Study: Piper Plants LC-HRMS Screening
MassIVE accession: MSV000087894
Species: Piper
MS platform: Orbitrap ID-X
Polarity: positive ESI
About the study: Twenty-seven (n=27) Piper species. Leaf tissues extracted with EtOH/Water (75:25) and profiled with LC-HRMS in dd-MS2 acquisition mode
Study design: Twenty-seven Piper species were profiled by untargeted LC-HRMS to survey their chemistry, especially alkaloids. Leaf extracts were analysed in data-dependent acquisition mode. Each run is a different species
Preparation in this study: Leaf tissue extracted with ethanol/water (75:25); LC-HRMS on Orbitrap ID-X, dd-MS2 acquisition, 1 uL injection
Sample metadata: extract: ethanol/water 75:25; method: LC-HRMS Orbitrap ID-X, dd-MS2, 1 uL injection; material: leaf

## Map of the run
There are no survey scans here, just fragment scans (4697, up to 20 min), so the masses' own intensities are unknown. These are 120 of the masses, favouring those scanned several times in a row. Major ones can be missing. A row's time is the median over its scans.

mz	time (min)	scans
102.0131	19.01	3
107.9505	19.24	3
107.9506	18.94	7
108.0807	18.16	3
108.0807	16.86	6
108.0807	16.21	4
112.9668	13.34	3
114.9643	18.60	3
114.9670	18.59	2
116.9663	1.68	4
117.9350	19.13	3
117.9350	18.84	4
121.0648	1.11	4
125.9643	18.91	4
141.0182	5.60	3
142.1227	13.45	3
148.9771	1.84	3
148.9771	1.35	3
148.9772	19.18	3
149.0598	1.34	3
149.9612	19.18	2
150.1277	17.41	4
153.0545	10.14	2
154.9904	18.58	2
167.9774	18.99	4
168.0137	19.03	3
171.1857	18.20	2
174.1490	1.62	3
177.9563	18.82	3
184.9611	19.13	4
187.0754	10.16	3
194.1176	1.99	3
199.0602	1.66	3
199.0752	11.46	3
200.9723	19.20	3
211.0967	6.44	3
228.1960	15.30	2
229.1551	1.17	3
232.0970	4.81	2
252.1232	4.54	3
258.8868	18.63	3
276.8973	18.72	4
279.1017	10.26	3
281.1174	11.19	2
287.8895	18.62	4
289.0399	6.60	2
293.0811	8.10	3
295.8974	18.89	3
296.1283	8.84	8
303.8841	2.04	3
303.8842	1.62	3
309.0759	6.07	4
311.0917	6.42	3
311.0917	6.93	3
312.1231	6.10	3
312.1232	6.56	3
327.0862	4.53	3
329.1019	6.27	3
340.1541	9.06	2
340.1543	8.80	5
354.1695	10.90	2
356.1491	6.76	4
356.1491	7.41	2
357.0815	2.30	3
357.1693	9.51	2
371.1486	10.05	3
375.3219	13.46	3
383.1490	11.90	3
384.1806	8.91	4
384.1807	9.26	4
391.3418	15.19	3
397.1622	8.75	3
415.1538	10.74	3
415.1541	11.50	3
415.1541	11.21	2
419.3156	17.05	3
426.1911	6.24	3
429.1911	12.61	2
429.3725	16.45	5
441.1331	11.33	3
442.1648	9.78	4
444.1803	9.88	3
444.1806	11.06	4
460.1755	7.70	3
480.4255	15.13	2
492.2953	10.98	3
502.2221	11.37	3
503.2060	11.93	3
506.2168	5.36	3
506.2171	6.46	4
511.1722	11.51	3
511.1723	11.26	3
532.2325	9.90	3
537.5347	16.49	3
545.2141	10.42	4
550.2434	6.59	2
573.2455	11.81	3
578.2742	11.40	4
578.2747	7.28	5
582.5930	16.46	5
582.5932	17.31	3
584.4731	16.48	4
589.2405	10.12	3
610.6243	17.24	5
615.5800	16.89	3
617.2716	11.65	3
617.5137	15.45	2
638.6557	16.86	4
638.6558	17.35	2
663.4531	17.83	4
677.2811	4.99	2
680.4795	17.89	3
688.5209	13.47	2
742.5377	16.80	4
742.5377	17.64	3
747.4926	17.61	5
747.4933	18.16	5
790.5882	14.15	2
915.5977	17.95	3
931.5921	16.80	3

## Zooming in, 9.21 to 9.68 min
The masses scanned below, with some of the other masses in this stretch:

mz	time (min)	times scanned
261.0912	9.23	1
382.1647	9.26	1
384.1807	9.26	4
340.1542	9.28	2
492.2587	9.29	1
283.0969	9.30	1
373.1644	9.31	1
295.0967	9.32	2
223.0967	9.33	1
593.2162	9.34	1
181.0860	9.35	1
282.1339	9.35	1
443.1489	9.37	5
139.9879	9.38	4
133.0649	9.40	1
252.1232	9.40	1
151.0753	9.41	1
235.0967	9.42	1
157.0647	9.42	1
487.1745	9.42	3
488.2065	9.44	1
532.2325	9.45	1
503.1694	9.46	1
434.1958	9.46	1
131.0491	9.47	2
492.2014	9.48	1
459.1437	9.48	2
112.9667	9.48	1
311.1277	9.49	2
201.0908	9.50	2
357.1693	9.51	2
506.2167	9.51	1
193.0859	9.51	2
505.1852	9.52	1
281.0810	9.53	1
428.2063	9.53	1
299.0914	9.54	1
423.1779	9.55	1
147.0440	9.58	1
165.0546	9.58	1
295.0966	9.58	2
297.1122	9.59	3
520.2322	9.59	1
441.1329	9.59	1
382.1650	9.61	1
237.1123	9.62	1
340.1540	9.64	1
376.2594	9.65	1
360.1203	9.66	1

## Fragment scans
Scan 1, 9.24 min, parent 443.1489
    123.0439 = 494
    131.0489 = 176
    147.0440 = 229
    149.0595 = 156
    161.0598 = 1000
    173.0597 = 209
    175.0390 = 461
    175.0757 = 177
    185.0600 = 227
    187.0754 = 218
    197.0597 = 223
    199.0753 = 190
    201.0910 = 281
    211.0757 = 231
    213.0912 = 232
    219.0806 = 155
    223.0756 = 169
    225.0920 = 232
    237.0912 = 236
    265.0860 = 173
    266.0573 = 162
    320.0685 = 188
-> [M+H]+ of C27H22O6; a weak lead is Mulberrofuran H, CC12C=C(c3c(O)cc(-c4cc5ccc(O)cc5o4)cc3O)CC(C1)c1ccc(O)cc1O2 or something close to it. Likely class: 2-arylbenzofuran flavonoids.
Chance of each structure for C27H22O6 [M+H]+: Mulberrofuran H, CC12C=C(c3c(O)cc(-c4cc5ccc(O)cc5o4)cc3O)CC(C1)c1ccc(O)cc1O2 0.36 | none of these 0.64
Fragment ions: 123.0439 C7H7O2+ | 131.0489 C9H7O+ | 147.0440 C9H7O2+ | 149.0595 C9H9O2+ | 161.0598 C10H9O2+ | 173.0597 C11H9O2+ | 175.0390 C10H7O3+ | 175.0757 C11H11O2+ | 185.0600 C12H9O2+ | 187.0754 C12H11O2+ | 197.0597 C13H9O2+ | 199.0753 C13H11O2+ | 201.0910 C13H13O2+ | 211.0757 C14H11O2+ | 213.0912 C14H13O2+ | 219.0806 C16H11O+ | 223.0756 C15H11O2+ | 237.0912 C16H13O2+ | 265.0860 C17H13O3+ | 266.0573 C16H10O4+•

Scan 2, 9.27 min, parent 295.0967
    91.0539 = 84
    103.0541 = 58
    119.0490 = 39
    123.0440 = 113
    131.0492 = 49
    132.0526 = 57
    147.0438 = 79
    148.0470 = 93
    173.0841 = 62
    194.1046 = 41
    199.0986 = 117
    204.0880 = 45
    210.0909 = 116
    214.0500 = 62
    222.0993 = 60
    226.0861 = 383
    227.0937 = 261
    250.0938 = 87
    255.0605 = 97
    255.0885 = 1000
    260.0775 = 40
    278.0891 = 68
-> Reads as metal adduct ion.

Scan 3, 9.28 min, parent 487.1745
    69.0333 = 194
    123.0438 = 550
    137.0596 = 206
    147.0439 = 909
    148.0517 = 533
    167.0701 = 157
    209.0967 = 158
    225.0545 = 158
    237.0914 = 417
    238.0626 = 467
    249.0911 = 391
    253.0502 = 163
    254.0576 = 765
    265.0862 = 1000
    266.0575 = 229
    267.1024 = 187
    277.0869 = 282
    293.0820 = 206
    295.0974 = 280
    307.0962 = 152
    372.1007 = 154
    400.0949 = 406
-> Probably not a sample metabolite as such: calcium adduct ion, CaC17H37NO10S+.

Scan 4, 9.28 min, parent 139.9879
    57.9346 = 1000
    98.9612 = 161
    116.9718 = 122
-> Reads as inorganic or metal-containing ion.

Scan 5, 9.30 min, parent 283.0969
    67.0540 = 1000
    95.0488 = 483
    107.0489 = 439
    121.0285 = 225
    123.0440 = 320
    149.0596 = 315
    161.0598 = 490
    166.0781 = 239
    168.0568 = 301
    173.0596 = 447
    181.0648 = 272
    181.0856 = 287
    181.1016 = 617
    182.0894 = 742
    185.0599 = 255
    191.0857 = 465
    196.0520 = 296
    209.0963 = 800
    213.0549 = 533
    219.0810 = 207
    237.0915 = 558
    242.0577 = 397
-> Ion C17H15O4+, likely [M+H]+ of C17H14O4; structure open.
Fragment ions: 67.0540 C5H7+ | 95.0488 C6H7O+ | 107.0489 C7H7O+ | 121.0285 C7H5O2+ | 123.0440 C7H7O2+ | 149.0596 C9H9O2+ | 161.0598 C10H9O2+ | 166.0781 C13H10+• | 168.0568 C12H8O+• | 173.0596 C11H9O2+ | 181.0648 C13H9O+ | 181.1016 C14H13+ | 185.0599 C12H9O2+ | 191.0857 C15H11+ | 196.0520 C13H8O2+• | 209.0963 C15H13O+ | 213.0549 C13H9O3+ | 237.0915 C16H13O2+ | 242.0577 C14H10O4+•

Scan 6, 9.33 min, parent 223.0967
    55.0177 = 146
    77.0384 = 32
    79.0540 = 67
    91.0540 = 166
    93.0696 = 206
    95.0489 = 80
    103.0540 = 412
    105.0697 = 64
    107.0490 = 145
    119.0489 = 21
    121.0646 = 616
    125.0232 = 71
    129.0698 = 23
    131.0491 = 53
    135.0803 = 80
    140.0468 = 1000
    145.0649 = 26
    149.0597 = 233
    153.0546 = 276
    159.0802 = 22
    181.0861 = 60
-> Ion formula C12H15O4+; adduct and structure open. Likely class: Phenol esters.
Fragment ions: 55.0177 C3H3O+ | 79.0540 C6H7+ | 91.0540 C7H7+ | 93.0696 C7H9+ | 95.0489 C6H7O+ | 103.0540 C8H7+ | 105.0697 C8H9+ | 107.0490 C7H7O+ | 121.0646 C8H9O+ | 125.0232 C6H5O3+ | 131.0491 C9H7O+ | 135.0803 C9H11O+ | 140.0468 C7H8O3+• | 149.0597 C9H9O2+ | 153.0546 C8H9O3+ | 181.0861 C10H13O3+

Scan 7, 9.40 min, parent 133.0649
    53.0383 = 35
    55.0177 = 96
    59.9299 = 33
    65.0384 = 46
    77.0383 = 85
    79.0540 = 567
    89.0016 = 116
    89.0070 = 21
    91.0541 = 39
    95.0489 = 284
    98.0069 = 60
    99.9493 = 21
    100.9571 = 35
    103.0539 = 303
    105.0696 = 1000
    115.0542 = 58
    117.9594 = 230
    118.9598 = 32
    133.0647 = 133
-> Ion formula C9H9O+; adduct and structure open.
Fragment ions: 55.0177 C3H3O+ | 65.0384 C5H5+ | 77.0383 C6H5+ | 79.0540 C6H7+ | 95.0489 C6H7O+ | 103.0539 C8H7+ | 105.0696 C8H9+ | 115.0542 C9H7+ | 133.0647 C9H9O+ (precursor)

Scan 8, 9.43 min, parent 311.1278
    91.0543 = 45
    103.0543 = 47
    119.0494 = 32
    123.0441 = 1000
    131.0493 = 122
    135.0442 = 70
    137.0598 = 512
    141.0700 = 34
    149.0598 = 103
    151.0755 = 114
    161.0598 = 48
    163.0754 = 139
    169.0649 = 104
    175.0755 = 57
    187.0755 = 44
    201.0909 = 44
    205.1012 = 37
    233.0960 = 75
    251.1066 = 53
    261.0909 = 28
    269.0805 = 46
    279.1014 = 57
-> Ion formula C19H19O4+; adduct and structure open.
Fragment ions: 91.0543 C7H7+ | 103.0543 C8H7+ | 123.0441 C7H7O2+ | 131.0493 C9H7O+ | 135.0442 C8H7O2+ | 137.0598 C8H9O2+ | 149.0598 C9H9O2+ | 151.0755 C9H11O2+ | 161.0598 C10H9O2+ | 163.0754 C10H11O2+ | 169.0649 C12H9O+ | 175.0755 C11H11O2+ | 187.0755 C12H11O2+ | 201.0909 C13H13O2+ | 233.0960 C17H13O+ | 251.1066 C17H15O2+ | 269.0805 C16H13O4+ | 279.1014 C18H15O3+

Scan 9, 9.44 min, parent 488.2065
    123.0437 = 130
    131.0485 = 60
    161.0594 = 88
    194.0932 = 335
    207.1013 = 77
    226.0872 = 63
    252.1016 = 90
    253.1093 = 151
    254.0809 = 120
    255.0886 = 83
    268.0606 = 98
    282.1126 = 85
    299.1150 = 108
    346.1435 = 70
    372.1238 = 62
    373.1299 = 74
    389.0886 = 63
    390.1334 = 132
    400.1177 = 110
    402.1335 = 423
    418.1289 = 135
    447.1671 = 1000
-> Tentative composition C29H30NO6+.
Fragment ions: 123.0437 C7H7O2+ | 131.0485 C9H7O+ | 161.0594 C10H9O2+ | 194.0932 C11H14O3+• | 207.1013 C12H15O3+ | 252.1016 C16H14NO2+ | 253.1093 C16H15NO2+• | 254.0809 C15H12NO3+ | 268.0606 C15H10NO4+ | 282.1126 C17H16NO3+ | 299.1150 C17H17NO4+• | 346.1435 C22H20NO3+ | 390.1334 C23H20NO5+ | 400.1177 C24H18NO5+ | 402.1335 C24H20NO5+ | 418.1289 C24H20NO6+ | 447.1671 C26H25NO6+•

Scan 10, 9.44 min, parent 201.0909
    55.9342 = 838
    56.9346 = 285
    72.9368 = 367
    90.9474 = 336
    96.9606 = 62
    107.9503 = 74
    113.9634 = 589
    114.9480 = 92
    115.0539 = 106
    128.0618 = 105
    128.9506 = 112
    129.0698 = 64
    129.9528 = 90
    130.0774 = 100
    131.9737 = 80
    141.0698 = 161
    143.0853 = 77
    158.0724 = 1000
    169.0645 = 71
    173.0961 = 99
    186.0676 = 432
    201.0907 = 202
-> Tentative composition C13H13O2+. Much of the strong signal is not assigned to this ion.

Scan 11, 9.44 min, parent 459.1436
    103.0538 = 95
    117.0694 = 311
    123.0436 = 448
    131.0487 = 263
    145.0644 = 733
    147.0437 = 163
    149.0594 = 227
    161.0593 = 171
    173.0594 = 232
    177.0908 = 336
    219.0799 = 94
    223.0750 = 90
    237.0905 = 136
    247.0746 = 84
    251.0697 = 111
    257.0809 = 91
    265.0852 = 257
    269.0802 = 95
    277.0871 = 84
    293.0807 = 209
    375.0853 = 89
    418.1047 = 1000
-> Ion C27H23O7+, likely [M+H]+ of C27H22O7; structure open.
Fragment ions: 103.0538 C8H7+ | 117.0694 C9H9+ | 123.0436 C7H7O2+ | 131.0487 C9H7O+ | 145.0644 C10H9O+ | 147.0437 C9H7O2+ | 149.0594 C9H9O2+ | 161.0593 C10H9O2+ | 173.0594 C11H9O2+ | 177.0908 C11H13O2+ | 219.0799 C16H11O+ | 223.0750 C15H11O2+ | 237.0905 C16H13O2+ | 247.0746 C17H11O2+ | 251.0697 C16H11O3+ | 257.0809 C15H13O4+ | 265.0852 C17H13O3+ | 269.0802 C16H13O4+ | 293.0807 C18H13O4+ | 375.0853 C22H15O6+ | 418.1047 C24H18O7+•

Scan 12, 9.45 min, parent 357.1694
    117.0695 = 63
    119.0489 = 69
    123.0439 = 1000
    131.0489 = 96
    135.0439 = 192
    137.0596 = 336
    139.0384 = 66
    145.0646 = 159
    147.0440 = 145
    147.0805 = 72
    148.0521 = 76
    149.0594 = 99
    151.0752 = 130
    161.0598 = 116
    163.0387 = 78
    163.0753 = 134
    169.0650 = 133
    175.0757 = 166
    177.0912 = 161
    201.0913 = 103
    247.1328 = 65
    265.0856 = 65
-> Ion formula C21H25O5+; adduct and structure open.
Fragment ions: 117.0695 C9H9+ | 119.0489 C8H7O+ | 123.0439 C7H7O2+ | 131.0489 C9H7O+ | 135.0439 C8H7O2+ | 137.0596 C8H9O2+ | 139.0384 C7H7O3+ | 145.0646 C10H9O+ | 147.0440 C9H7O2+ | 147.0805 C10H11O+ | 149.0594 C9H9O2+ | 151.0752 C9H11O2+ | 161.0598 C10H9O2+ | 163.0387 C9H7O3+ | 163.0753 C10H11O2+ | 169.0650 C12H9O+ | 175.0757 C11H11O2+ | 177.0912 C11H13O2+ | 201.0913 C13H13O2+ | 247.1328 C15H19O3+

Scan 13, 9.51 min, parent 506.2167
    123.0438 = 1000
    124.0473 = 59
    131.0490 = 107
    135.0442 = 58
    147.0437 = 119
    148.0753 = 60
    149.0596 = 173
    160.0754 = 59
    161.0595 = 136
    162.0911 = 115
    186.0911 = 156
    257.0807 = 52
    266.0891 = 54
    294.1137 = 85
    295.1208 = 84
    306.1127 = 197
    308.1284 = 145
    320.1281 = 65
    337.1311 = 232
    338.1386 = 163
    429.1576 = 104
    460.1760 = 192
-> Tentative composition C29H32NO7+. Another ion of the same compound would help confirm this.
Fragment ions: 123.0438 C7H7O2+ | 131.0490 C9H7O+ | 135.0442 C8H7O2+ | 147.0437 C9H7O2+ | 148.0753 C9H10NO+ | 149.0596 C9H9O2+ | 160.0754 C10H10NO+ | 161.0595 C10H9O2+ | 162.0911 C10H12NO+ | 186.0911 C12H12NO+ | 257.0807 C15H13O4+ | 306.1127 C19H16NO3+ | 308.1284 C19H18NO3+ | 320.1281 C20H18NO3+ | 337.1311 C20H19NO4+• | 338.1386 C20H20NO4+ | 460.1760 C27H26NO6+

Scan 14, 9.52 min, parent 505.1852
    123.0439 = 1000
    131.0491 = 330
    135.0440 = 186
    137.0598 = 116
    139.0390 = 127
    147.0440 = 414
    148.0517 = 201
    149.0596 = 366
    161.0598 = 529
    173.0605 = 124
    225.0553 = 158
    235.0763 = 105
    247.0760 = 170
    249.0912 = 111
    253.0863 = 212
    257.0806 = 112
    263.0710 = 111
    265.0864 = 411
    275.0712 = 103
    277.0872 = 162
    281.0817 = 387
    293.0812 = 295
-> Tentative composition C29H29O8+.
Fragment ions: 123.0439 C7H7O2+ | 131.0491 C9H7O+ | 135.0440 C8H7O2+ | 137.0598 C8H9O2+ | 139.0390 C7H7O3+ | 147.0440 C9H7O2+ | 148.0517 C9H8O2+• | 149.0596 C9H9O2+ | 161.0598 C10H9O2+ | 249.0912 C17H13O2+ | 253.0863 C16H13O3+ | 257.0806 C15H13O4+ | 265.0864 C17H13O3+ | 293.0812 C18H13O4+

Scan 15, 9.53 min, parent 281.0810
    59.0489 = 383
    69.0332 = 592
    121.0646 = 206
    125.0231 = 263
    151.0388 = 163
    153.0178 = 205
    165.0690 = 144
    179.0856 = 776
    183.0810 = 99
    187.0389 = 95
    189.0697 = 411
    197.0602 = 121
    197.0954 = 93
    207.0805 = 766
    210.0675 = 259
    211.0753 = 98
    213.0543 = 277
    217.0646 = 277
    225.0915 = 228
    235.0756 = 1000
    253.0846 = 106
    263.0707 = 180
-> Ion formula C17H13O4+; adduct and structure open. May be an in-source fragment.
Fragment ions: 69.0332 C4H5O+ | 125.0231 C6H5O3+ | 151.0388 C8H7O3+ | 153.0178 C7H5O4+ | 165.0690 C13H9+ | 179.0856 C14H11+ | 183.0810 C13H11O+ | 187.0389 C11H7O3+ | 189.0697 C15H9+ | 197.0602 C13H9O2+ | 197.0954 C14H13O+ | 207.0805 C15H11O+ | 210.0675 C14H10O2+• | 211.0753 C14H11O2+ | 213.0543 C13H9O3+ | 217.0646 C16H9O+ | 225.0915 C15H13O2+ | 235.0756 C16H11O2+ | 253.0846 C16H13O3+ | 263.0707 C17H11O3+

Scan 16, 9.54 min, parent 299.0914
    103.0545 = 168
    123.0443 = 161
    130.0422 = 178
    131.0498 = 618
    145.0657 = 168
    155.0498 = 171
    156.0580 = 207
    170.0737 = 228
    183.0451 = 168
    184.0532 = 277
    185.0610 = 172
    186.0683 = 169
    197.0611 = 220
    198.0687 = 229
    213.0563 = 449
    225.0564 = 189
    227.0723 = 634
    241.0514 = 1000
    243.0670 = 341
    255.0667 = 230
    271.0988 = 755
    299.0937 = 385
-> Ion formula C17H15O5+; adduct and structure open. This scan alone may not settle the call.

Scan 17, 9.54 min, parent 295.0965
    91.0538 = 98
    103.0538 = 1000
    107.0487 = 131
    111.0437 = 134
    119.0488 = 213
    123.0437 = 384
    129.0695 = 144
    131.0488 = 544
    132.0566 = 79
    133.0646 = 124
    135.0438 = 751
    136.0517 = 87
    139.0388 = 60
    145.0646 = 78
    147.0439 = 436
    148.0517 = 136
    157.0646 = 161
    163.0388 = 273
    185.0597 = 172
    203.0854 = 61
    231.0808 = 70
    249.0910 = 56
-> Ion formula C18H15O4+; adduct and structure open.
Fragment ions: 91.0538 C7H7+ | 103.0538 C8H7+ | 107.0487 C7H7O+ | 111.0437 C6H7O2+ | 119.0488 C8H7O+ | 123.0437 C7H7O2+ | 129.0695 C10H9+ | 131.0488 C9H7O+ | 133.0646 C9H9O+ | 135.0438 C8H7O2+ | 139.0388 C7H7O3+ | 145.0646 C10H9O+ | 147.0439 C9H7O2+ | 148.0517 C9H8O2+• | 157.0646 C11H9O+ | 163.0388 C9H7O3+ | 185.0597 C12H9O2+ | 203.0854 C16H11+ | 231.0808 C17H11O+ | 249.0910 C17H13O2+

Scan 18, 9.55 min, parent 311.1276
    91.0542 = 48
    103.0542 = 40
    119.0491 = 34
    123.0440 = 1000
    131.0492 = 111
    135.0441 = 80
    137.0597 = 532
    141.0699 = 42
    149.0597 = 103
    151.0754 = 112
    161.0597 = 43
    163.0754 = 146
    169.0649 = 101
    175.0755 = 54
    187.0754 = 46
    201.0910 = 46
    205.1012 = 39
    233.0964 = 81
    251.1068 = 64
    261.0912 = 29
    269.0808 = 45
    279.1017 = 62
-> Ion formula C19H19O4+; adduct and structure open.
Fragment ions: 91.0542 C7H7+ | 103.0542 C8H7+ | 123.0440 C7H7O2+ | 131.0492 C9H7O+ | 135.0441 C8H7O2+ | 137.0597 C8H9O2+ | 141.0699 C11H9+ | 149.0597 C9H9O2+ | 151.0754 C9H11O2+ | 161.0597 C10H9O2+ | 163.0754 C10H11O2+ | 169.0649 C12H9O+ | 175.0755 C11H11O2+ | 187.0754 C12H11O2+ | 201.0910 C13H13O2+ | 233.0964 C17H13O+ | 251.1068 C17H15O2+ | 269.0808 C16H13O4+ | 279.1017 C18H15O3+

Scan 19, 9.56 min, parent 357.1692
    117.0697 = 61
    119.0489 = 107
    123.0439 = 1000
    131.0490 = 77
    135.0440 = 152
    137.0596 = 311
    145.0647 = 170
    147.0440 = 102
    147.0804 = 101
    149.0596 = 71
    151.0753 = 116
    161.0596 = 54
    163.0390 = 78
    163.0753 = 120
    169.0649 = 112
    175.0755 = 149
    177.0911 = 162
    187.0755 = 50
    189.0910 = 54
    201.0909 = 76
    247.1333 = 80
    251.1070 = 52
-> Ion formula C21H25O5+; adduct and structure open.
Fragment ions: 117.0697 C9H9+ | 119.0489 C8H7O+ | 123.0439 C7H7O2+ | 131.0490 C9H7O+ | 135.0440 C8H7O2+ | 137.0596 C8H9O2+ | 145.0647 C10H9O+ | 147.0440 C9H7O2+ | 147.0804 C10H11O+ | 149.0596 C9H9O2+ | 151.0753 C9H11O2+ | 161.0596 C10H9O2+ | 163.0390 C9H7O3+ | 163.0753 C10H11O2+ | 169.0649 C12H9O+ | 175.0755 C11H11O2+ | 177.0911 C11H13O2+ | 187.0755 C12H11O2+ | 189.0910 C12H13O2+ | 201.0909 C13H13O2+ | 247.1333 C15H19O3+ | 251.1070 C17H15O2+

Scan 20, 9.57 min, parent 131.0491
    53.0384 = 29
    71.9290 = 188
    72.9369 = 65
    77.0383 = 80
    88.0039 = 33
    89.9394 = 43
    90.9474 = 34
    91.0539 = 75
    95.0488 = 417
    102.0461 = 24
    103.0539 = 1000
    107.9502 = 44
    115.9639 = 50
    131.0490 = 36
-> Ion formula C9H7O+; adduct and structure open.
Fragment ions: 77.0383 C6H5+ | 103.0539 C8H7+ | 131.0490 C9H7O+ (precursor)

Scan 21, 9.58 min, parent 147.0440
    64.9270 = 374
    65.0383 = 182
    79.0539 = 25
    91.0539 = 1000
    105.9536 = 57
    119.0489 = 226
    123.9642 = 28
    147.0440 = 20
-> Ion formula C9H7O2+; adduct and structure open.
Fragment ions: 65.0383 C5H5+ | 91.0539 C7H7+ | 119.0489 C8H7O+ | 147.0440 C9H7O2+ (precursor)

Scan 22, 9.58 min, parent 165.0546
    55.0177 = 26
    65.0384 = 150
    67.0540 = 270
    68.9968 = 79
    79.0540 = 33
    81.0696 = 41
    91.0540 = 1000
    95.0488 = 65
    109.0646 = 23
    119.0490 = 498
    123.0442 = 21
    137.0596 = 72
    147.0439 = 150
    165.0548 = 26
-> Ion formula C9H9O3+; adduct and structure open.
Fragment ions: 65.0384 C5H5+ | 67.0540 C5H7+ | 68.9968 C3HO2+ | 81.0696 C6H9+ | 91.0540 C7H7+ | 95.0488 C6H7O+ | 119.0490 C8H7O+ | 137.0596 C8H9O2+ | 147.0439 C9H7O2+ | 165.0548 C9H9O3+ (precursor)

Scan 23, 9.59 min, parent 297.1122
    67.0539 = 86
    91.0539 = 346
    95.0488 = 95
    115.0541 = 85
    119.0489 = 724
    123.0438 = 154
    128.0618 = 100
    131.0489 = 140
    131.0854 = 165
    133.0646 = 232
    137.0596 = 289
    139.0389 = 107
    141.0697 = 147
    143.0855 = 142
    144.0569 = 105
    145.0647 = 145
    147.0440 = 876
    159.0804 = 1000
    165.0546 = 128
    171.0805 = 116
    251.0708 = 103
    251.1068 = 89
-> Ion formula C18H17O4+; adduct and structure open.
Fragment ions: 67.0539 C5H7+ | 91.0539 C7H7+ | 95.0488 C6H7O+ | 115.0541 C9H7+ | 119.0489 C8H7O+ | 123.0438 C7H7O2+ | 128.0618 C10H8+• | 131.0489 C9H7O+ | 131.0854 C10H11+ | 133.0646 C9H9O+ | 137.0596 C8H9O2+ | 139.0389 C7H7O3+ | 141.0697 C11H9+ | 143.0855 C11H11+ | 144.0569 C10H8O+• | 145.0647 C10H9O+ | 147.0440 C9H7O2+ | 159.0804 C11H11O+ | 165.0546 C9H9O3+ | 171.0805 C12H11O+ | 251.1068 C17H15O2+

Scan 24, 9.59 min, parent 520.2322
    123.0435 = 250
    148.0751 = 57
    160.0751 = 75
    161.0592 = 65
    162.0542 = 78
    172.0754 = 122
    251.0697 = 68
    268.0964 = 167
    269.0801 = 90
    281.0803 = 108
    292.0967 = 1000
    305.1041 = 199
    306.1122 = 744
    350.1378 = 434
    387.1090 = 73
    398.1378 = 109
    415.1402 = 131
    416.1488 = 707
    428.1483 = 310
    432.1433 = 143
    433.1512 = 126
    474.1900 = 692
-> Tentative composition C30H34NO7+.
Chance of each structure for C30H33NO7 [M+H]+: CCOC(=O)C1=C(C)NC2=C(C(=O)C(C(=O)OCC)C(c3ccccc3OC)C2)C1c1ccccc1OC 0.21 | CCOC(=O)C1=C(C)NC2=C(C(=O)C(C(=O)OCC)C(c3ccccc3OC)C2)C1c1cccc(OC)c1 0.04 | none of these 0.75
Fragment ions: 123.0435 C7H7O2+ | 148.0751 C9H10NO+ | 160.0751 C10H10NO+ | 161.0592 C10H9O2+ | 162.0542 C9H8NO2+ | 172.0754 C11H10NO+ | 251.0697 C16H11O3+ | 268.0964 C16H14NO3+ | 269.0801 C16H13O4+ | 281.0803 C17H13O4+ | 292.0967 C18H14NO3+ | 305.1041 C19H15NO3+• | 306.1122 C19H16NO3+ | 350.1378 C21H20NO4+ | 415.1402 C25H21NO5+• | 416.1488 C25H22NO5+ | 432.1433 C25H22NO6+ | 433.1512 C25H23NO6+• | 474.1900 C28H28NO6+

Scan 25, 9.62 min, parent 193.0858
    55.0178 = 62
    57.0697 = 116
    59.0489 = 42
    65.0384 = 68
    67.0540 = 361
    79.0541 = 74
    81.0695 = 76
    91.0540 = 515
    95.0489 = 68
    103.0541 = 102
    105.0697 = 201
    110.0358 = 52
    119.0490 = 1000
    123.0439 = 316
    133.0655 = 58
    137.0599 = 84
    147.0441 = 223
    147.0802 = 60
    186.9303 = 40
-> Ion formula C11H13O3+; adduct and structure open.
Fragment ions: 55.0178 C3H3O+ | 57.0697 C4H9+ | 59.0489 C3H7O+ | 65.0384 C5H5+ | 67.0540 C5H7+ | 79.0541 C6H7+ | 81.0695 C6H9+ | 91.0540 C7H7+ | 95.0489 C6H7O+ | 103.0541 C8H7+ | 105.0697 C8H9+ | 119.0490 C8H7O+ | 123.0439 C7H7O2+ | 133.0655 C9H9O+ | 137.0599 C8H9O2+ | 147.0441 C9H7O2+ | 147.0802 C10H11O+

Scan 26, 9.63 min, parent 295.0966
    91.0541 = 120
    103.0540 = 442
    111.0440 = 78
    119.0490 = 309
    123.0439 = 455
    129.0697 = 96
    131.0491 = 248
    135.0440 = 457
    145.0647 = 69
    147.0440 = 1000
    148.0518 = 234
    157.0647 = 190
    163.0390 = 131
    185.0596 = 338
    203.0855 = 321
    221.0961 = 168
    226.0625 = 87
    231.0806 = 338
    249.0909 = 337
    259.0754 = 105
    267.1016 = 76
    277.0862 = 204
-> Ion formula C18H15O4+; adduct and structure open.
Fragment ions: 91.0541 C7H7+ | 103.0540 C8H7+ | 111.0440 C6H7O2+ | 119.0490 C8H7O+ | 123.0439 C7H7O2+ | 129.0697 C10H9+ | 131.0491 C9H7O+ | 135.0440 C8H7O2+ | 145.0647 C10H9O+ | 147.0440 C9H7O2+ | 148.0518 C9H8O2+• | 157.0647 C11H9O+ | 163.0390 C9H7O3+ | 185.0596 C12H9O2+ | 203.0855 C16H11+ | 221.0961 C16H13O+ | 231.0806 C17H11O+ | 249.0909 C17H13O2+ | 259.0754 C18H11O2+ | 267.1016 C17H15O3+ | 277.0862 C18H13O3+

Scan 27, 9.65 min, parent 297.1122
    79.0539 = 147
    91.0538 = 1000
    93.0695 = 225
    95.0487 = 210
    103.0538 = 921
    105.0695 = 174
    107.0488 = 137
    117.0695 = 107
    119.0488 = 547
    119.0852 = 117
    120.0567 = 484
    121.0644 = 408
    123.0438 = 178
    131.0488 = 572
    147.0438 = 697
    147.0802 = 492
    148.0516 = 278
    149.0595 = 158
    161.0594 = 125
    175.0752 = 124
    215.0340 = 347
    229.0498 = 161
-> Ion formula C18H17O4+; adduct and structure open.
Fragment ions: 79.0539 C6H7+ | 91.0538 C7H7+ | 93.0695 C7H9+ | 95.0487 C6H7O+ | 103.0538 C8H7+ | 105.0695 C8H9+ | 107.0488 C7H7O+ | 117.0695 C9H9+ | 119.0488 C8H7O+ | 119.0852 C9H11+ | 120.0567 C8H8O+• | 121.0644 C8H9O+ | 123.0438 C7H7O2+ | 131.0488 C9H7O+ | 147.0438 C9H7O2+ | 147.0802 C10H11O+ | 148.0516 C9H8O2+• | 149.0595 C9H9O2+ | 161.0594 C10H9O2+ | 175.0752 C11H11O2+ | 215.0340 C12H7O4+ | 229.0498 C13H9O4+

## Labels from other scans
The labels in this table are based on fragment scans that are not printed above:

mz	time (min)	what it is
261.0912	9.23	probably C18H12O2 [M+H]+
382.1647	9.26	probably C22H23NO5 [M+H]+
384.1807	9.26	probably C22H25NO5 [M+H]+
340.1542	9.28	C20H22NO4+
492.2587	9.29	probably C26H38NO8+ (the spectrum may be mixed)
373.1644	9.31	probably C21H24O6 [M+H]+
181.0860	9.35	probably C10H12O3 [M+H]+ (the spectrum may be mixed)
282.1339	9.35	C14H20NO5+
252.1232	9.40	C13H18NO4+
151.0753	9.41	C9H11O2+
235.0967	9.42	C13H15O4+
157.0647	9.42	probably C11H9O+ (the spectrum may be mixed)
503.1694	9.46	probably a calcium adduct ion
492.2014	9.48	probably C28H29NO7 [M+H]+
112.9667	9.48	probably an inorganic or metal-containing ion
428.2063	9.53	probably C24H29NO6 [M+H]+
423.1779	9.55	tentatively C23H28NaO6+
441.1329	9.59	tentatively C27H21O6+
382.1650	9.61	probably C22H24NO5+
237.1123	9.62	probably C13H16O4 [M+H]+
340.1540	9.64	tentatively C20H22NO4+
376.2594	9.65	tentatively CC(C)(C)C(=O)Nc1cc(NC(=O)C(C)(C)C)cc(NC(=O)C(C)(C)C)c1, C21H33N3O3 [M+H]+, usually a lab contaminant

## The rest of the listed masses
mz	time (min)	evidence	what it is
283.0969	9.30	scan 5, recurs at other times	probably C17H14O4 [M+H]+ (perhaps background, or a peak's tail)
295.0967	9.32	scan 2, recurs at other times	probably a metal adduct ion (perhaps background, or a peak's tail)
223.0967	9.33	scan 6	C12H15O4+
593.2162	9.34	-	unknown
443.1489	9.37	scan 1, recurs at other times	tentatively Mulberrofuran H or an isomer, C27H22O6 [M+H]+ (perhaps background, or a peak's tail)
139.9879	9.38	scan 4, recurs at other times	probably an inorganic or metal-containing ion (perhaps background, or a peak's tail)
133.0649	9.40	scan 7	C9H9O+
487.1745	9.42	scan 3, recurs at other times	probably a calcium adduct ion (perhaps background, or a peak's tail)
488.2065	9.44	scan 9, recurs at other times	tentatively C29H30NO6+ (perhaps background, or a peak's tail)
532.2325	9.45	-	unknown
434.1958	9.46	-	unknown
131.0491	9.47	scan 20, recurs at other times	C9H7O+ (perhaps background, or a peak's tail)
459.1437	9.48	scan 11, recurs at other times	probably C27H22O7 [M+H]+ (perhaps background, or a peak's tail)
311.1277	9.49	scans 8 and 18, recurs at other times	C19H19O4+ (perhaps background, or a peak's tail)
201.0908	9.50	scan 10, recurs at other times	tentatively C13H13O2+ (the spectrum may be mixed) (perhaps background, or a peak's tail)
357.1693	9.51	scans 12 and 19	C21H25O5+
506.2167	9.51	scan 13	tentatively C29H32NO7+
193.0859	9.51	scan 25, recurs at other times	C11H13O3+ (perhaps background, or a peak's tail)
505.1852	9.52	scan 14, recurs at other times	tentatively C29H29O8+ (perhaps background, or a peak's tail)
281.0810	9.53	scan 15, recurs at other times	C17H13O4+ (perhaps background, or a peak's tail)
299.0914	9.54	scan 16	probably C17H15O5+
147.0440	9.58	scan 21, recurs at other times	C9H7O2+ (perhaps background, or a peak's tail)
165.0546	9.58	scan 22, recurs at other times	C9H9O3+ (perhaps background, or a peak's tail)
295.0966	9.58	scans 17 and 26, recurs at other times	C18H15O4+ (perhaps background, or a peak's tail)
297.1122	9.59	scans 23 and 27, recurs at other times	C18H17O4+ (perhaps background, or a peak's tail)
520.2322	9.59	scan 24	tentatively C30H34NO7+
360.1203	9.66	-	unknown